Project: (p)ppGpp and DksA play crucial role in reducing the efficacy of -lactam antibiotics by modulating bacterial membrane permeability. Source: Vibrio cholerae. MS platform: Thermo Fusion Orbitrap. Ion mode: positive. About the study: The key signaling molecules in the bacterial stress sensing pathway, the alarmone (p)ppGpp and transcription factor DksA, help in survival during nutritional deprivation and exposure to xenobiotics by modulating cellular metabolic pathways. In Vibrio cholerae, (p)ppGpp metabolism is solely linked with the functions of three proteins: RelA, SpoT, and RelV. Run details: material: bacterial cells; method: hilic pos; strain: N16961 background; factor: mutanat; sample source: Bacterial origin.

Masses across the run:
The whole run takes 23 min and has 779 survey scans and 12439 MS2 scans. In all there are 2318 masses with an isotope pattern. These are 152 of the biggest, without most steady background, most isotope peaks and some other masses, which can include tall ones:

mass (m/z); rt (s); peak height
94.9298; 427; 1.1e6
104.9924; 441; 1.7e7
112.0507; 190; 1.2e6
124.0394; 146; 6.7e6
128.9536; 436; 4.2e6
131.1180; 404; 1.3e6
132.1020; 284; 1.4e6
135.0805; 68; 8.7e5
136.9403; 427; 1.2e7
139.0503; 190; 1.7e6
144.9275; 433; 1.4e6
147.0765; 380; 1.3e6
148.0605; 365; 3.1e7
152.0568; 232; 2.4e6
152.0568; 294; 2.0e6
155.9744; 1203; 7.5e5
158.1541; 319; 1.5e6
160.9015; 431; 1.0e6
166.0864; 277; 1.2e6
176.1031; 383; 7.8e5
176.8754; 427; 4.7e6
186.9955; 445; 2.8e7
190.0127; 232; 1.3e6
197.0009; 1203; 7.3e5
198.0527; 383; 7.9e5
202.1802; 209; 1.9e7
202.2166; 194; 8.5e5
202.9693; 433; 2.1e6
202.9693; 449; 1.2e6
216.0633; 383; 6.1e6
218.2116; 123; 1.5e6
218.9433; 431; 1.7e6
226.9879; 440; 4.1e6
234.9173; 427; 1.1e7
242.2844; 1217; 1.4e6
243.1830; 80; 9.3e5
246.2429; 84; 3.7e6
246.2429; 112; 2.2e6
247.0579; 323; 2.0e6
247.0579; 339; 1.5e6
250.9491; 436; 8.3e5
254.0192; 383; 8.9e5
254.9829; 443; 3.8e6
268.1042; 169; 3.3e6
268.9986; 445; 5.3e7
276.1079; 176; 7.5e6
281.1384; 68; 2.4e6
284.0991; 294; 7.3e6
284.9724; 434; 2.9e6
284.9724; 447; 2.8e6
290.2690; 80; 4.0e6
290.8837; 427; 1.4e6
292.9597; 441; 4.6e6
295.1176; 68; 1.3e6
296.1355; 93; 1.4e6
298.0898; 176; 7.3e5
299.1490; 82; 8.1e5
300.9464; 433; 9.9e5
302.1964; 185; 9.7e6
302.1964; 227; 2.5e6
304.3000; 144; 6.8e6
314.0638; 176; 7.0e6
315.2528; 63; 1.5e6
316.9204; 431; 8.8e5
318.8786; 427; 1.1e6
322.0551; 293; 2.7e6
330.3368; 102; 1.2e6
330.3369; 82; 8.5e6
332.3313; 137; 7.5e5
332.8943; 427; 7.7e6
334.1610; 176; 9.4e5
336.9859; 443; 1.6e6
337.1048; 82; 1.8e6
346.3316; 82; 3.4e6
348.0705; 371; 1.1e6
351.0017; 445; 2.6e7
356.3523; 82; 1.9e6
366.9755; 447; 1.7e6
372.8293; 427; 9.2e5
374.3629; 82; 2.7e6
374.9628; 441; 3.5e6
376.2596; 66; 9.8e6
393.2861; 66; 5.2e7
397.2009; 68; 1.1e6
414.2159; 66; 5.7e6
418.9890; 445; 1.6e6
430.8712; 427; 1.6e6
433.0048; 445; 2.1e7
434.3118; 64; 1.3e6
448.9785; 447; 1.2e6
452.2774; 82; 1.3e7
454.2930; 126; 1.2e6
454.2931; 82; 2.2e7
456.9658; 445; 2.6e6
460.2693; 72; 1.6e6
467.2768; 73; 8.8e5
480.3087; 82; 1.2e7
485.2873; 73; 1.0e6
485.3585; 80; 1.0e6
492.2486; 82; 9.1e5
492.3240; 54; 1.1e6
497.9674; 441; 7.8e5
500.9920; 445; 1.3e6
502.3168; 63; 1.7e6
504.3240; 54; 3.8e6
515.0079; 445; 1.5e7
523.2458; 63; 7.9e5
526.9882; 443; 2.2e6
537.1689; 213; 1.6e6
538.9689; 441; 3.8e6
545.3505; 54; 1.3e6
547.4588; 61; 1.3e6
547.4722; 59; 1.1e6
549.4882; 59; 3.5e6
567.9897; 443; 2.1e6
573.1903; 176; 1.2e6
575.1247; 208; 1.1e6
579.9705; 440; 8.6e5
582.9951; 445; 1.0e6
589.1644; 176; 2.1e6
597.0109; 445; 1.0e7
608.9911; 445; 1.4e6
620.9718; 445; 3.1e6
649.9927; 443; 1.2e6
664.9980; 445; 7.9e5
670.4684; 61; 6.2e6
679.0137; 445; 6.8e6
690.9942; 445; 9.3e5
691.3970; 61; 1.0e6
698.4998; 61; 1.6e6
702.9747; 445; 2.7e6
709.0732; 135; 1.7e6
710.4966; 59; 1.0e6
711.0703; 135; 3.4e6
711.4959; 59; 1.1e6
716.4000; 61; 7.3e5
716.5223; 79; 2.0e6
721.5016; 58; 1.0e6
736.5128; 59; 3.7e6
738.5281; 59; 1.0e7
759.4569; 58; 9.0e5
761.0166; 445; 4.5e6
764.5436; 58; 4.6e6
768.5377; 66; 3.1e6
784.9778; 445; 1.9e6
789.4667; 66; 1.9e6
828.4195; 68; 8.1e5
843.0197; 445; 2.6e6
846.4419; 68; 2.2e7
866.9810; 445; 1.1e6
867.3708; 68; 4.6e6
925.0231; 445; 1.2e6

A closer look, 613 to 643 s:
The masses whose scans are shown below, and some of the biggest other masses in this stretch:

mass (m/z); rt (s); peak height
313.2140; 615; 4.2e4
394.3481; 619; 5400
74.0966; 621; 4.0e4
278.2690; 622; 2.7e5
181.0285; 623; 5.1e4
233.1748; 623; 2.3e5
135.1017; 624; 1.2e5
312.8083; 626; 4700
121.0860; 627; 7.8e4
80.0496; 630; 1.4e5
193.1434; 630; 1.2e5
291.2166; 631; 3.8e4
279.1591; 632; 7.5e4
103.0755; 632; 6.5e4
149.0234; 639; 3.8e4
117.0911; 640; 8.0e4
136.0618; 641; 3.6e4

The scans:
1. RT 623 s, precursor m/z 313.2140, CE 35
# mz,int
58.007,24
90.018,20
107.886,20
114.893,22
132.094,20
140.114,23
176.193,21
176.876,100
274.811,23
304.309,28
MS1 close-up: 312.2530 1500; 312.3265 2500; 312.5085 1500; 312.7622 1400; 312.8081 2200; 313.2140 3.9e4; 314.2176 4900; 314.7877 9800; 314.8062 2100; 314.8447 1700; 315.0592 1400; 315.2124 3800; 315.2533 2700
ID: Ion formula C16H34KO3+; adduct and structure open. This ion alone may not settle the call. Much of the strong signal is not assigned to this ion.

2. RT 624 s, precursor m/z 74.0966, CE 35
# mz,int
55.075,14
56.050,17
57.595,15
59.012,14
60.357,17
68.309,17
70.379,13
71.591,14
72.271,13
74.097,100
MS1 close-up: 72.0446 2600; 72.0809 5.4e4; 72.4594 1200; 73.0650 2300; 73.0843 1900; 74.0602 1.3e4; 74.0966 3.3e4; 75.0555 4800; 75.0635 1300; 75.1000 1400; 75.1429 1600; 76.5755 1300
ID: Tentative composition C4H12N+. Much of the strong signal is not assigned to this ion.

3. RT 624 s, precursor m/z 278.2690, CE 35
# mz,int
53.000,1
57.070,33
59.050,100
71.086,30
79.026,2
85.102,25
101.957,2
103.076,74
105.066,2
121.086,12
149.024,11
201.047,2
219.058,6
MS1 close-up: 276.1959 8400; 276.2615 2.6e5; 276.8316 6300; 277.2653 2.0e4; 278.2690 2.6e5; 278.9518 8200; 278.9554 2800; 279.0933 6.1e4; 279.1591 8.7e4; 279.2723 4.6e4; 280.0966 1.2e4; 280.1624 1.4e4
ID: [M+NH4]+ of C15H32O3; a weak lead is 1-[2-(2-methoxyethoxy)ethoxy]decane, CCCCCCCCCCOCCOCCOC or something close to it. Likely class: Organooxygen compounds.
Fragment ions:
57.070 = C4H9+
59.050 = C3H7O+
71.086 = C5H11+
85.102 = C6H13+
103.076 = C5H11O2+
121.086 = C5H13O3+

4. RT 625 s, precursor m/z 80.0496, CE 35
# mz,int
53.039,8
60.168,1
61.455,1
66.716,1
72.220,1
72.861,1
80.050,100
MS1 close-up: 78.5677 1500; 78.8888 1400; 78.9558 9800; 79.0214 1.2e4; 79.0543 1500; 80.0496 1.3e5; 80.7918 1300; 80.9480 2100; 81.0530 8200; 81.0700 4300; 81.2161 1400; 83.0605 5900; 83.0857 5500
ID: Ion formula C5H6N+; adduct and structure open. A better scan would help confirm this.
Fragment ions:
53.039 = C4H5+ loss of HCN
80.050 = C5H6N+ precursor

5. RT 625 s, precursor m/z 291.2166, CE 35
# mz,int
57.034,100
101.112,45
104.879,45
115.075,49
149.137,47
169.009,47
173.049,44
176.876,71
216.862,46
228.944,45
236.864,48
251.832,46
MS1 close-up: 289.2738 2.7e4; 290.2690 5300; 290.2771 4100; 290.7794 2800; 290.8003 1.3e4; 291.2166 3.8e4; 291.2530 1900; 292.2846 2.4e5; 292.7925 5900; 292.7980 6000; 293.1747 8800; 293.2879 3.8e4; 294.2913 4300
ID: Ion formula C15H31O5+; adduct and structure open. Much of the strong signal is not assigned to this ion.

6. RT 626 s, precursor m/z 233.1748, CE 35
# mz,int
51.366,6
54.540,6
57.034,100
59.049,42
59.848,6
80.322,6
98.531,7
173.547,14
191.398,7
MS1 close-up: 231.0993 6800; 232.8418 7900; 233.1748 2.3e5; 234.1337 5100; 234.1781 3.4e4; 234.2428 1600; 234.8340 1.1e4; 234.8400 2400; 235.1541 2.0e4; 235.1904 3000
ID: Ion formula C12H25O4+; adduct and structure open.
Fragment ions:
57.034 = C3H5O+
59.049 = C3H7O+

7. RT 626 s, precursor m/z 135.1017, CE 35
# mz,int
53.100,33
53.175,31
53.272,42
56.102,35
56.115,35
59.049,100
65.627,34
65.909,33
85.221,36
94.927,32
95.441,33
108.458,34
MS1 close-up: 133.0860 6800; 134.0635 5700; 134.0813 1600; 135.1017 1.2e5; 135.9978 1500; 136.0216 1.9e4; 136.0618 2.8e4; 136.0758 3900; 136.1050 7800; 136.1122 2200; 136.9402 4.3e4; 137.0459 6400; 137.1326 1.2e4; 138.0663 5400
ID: Ion C6H15O3+, likely [M+H]+ of C6H14O3; structure open. Much of the strong signal is not assigned to this ion.

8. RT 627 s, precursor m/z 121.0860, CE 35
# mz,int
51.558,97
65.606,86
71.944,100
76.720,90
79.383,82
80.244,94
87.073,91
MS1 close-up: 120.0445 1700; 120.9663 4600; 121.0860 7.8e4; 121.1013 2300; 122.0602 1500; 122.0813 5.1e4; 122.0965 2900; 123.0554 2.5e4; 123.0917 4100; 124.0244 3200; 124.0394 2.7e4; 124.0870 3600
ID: Tentative composition C5H13O3+. A better scan would help confirm this. Much of the strong signal is not assigned to this ion.

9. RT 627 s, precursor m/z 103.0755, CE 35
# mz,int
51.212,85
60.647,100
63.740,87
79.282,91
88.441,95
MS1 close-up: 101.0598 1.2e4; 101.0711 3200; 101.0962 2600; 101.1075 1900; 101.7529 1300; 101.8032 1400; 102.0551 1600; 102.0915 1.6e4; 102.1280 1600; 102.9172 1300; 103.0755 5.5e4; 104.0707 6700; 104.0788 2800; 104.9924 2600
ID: Tentative composition C5H11O2+. A better scan would help confirm this. Much of the strong signal is not assigned to this ion.

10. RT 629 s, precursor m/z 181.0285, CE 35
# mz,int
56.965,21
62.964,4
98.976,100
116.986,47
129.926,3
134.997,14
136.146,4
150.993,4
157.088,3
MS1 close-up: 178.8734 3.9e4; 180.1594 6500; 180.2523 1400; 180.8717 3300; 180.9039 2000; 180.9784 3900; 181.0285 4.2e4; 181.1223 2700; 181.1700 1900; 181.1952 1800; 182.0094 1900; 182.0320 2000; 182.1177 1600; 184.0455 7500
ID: Reads as inorganic or metal-containing ion.

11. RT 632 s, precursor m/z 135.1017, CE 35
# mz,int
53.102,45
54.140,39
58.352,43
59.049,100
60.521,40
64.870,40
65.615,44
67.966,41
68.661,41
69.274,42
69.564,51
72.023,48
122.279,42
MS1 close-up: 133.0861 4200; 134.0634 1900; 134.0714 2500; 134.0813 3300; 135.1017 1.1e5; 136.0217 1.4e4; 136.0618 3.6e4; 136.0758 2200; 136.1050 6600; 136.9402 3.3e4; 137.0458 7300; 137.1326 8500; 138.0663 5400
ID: Ion C6H15O3+, likely [M+H]+ of C6H14O3; structure open. Much of the strong signal is not assigned to this ion.

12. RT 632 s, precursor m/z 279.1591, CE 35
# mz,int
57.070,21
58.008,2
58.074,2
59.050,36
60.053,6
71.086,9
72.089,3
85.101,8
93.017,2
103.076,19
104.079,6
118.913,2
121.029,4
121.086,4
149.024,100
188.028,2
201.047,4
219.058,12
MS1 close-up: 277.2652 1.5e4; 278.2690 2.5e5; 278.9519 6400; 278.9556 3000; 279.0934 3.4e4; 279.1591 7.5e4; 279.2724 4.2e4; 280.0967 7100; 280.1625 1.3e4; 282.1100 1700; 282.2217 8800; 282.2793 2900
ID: Ion C16H23O4+, likely [M+H]+ of C16H22O4; structure open. Likely class: Benzene and substituted derivatives. The spectrum may be mixed.
Fragment ions:
57.070 = C4H9+
59.050 = C3H7O+
71.086 = C5H11+
85.101 = C6H13+
103.076 = C5H11O2+
121.029 = C7H5O2+
121.086 = C5H13O3+
149.024 = C8H5O3+

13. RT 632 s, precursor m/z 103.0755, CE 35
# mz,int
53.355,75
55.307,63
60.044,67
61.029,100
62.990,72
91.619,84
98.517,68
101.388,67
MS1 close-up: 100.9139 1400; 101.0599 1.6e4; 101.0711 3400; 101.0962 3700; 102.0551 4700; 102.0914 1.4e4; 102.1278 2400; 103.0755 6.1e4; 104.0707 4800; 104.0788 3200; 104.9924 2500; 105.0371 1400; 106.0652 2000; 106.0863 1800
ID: Ion C5H11O2+, likely [M+H]+ of C5H10O2; structure open. Much of the strong signal is not assigned to this ion.

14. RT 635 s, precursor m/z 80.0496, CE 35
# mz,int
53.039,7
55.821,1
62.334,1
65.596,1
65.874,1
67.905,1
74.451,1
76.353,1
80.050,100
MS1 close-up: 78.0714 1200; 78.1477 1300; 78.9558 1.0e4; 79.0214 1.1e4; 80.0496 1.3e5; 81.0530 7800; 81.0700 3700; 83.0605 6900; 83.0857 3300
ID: Ion formula C5H6N+; adduct and structure open. A better scan would help confirm this.

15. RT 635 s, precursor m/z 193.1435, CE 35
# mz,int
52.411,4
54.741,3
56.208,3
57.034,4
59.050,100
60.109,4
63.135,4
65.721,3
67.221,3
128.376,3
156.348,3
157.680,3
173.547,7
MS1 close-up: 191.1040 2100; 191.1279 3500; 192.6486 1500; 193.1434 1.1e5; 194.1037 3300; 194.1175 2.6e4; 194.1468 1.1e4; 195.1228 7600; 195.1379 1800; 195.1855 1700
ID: Ion C9H21O4+, likely [M+H]+ of C9H20O4; structure open. Likely class: Organooxygen compounds.
Fragment ions:
57.034 = C3H5O+
59.050 = C3H7O+
Possible structures for C9H20O4 [M+H]+ (probability):
0.19 2-[2-(2-hydroxypropoxy)propoxy]propan-1-ol, CC(O)COC(C)COC(C)CO
0.10 1-[2-(2-hydroxypropoxy)propoxy]propan-2-ol, CC(O)COCC(C)OCC(C)O
0.07 3-[3-(3-hydroxypropoxy)propoxy]propan-1-ol, OCCCOCCCOCCCO
0.64 something else

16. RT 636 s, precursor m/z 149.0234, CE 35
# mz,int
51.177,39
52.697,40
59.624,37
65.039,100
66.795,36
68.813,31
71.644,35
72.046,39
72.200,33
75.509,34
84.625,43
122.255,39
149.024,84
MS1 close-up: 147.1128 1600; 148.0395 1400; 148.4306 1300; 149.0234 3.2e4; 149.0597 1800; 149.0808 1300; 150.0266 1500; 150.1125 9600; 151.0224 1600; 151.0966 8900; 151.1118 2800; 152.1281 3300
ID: Ion formula C8H5O3+; adduct and structure open. A better scan would help confirm this. Much of the strong signal is not assigned to this ion.

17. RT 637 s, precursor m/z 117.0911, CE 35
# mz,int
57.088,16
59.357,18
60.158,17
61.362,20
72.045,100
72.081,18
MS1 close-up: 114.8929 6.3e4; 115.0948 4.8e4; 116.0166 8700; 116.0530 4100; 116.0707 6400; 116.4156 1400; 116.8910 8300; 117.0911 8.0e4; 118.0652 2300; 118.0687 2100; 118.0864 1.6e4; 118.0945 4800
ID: Ion C6H13O2+, likely [M+H]+ of C6H12O2; structure open. Much of the strong signal is not assigned to this ion.

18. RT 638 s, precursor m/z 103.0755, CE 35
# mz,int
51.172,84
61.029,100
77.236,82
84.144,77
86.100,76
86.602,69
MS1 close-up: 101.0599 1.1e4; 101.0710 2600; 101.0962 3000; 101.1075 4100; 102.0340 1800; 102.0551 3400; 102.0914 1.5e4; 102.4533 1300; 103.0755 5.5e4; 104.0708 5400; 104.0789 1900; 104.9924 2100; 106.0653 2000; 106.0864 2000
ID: Ion C5H11O2+, likely [M+H]+ of C5H10O2; structure open. Much of the strong signal is not assigned to this ion.

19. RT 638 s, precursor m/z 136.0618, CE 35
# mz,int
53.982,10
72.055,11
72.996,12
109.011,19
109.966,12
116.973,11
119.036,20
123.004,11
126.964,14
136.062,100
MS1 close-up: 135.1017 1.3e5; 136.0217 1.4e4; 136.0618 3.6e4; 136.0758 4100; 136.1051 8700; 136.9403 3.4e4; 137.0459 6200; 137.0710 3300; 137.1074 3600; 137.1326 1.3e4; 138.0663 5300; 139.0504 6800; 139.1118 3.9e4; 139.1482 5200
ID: Ion formula C5H6N5+; adduct and structure open.

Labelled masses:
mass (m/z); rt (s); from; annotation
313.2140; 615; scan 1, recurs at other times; probably C16H34KO3+ (the spectrum may be mixed) (perhaps background, or a peak's tail)
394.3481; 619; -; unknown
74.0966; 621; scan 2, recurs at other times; tentatively C4H12N+ (the spectrum may be mixed) (perhaps background, or a peak's tail)
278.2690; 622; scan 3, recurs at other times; tentatively 1-[2-(2-methoxyethoxy)ethoxy]decane or an isomer, C15H32O3 [M+NH4]+, usually a lab contaminant (perhaps background, or a peak's tail)
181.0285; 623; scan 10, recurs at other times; probably an inorganic or metal-containing ion (perhaps background, or a peak's tail)
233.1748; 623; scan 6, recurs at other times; C12H25O4+ (perhaps background, or a peak's tail)
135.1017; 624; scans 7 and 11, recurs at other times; probably C6H14O3 [M+H]+ (the spectrum may be mixed) (perhaps background, or a peak's tail)
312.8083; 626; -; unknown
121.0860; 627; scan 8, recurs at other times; tentatively C5H13O3+ (the spectrum may be mixed) (perhaps background, or a peak's tail)
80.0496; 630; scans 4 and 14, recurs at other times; probably C5H6N+ (perhaps background, or a peak's tail)
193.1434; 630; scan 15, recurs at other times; probably C9H20O4 [M+H]+ (perhaps background, or a peak's tail)
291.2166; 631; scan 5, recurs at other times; probably C15H31O5+ (the spectrum may be mixed) (perhaps background, or a peak's tail)
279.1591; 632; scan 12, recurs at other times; probably C16H22O4 [M+H]+ (the spectrum may be mixed) (perhaps background, or a peak's tail)
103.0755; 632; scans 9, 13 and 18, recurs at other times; probably C5H10O2 [M+H]+ (the spectrum may be mixed) (perhaps background, or a peak's tail)
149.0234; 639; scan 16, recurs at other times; probably C8H5O3+ (the spectrum may be mixed) (perhaps background, or a peak's tail)
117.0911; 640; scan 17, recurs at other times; probably C6H12O2 [M+H]+ (the spectrum may be mixed) (perhaps background, or a peak's tail)
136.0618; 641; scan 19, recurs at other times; probably C5H6N5+ (perhaps background, or a peak's tail)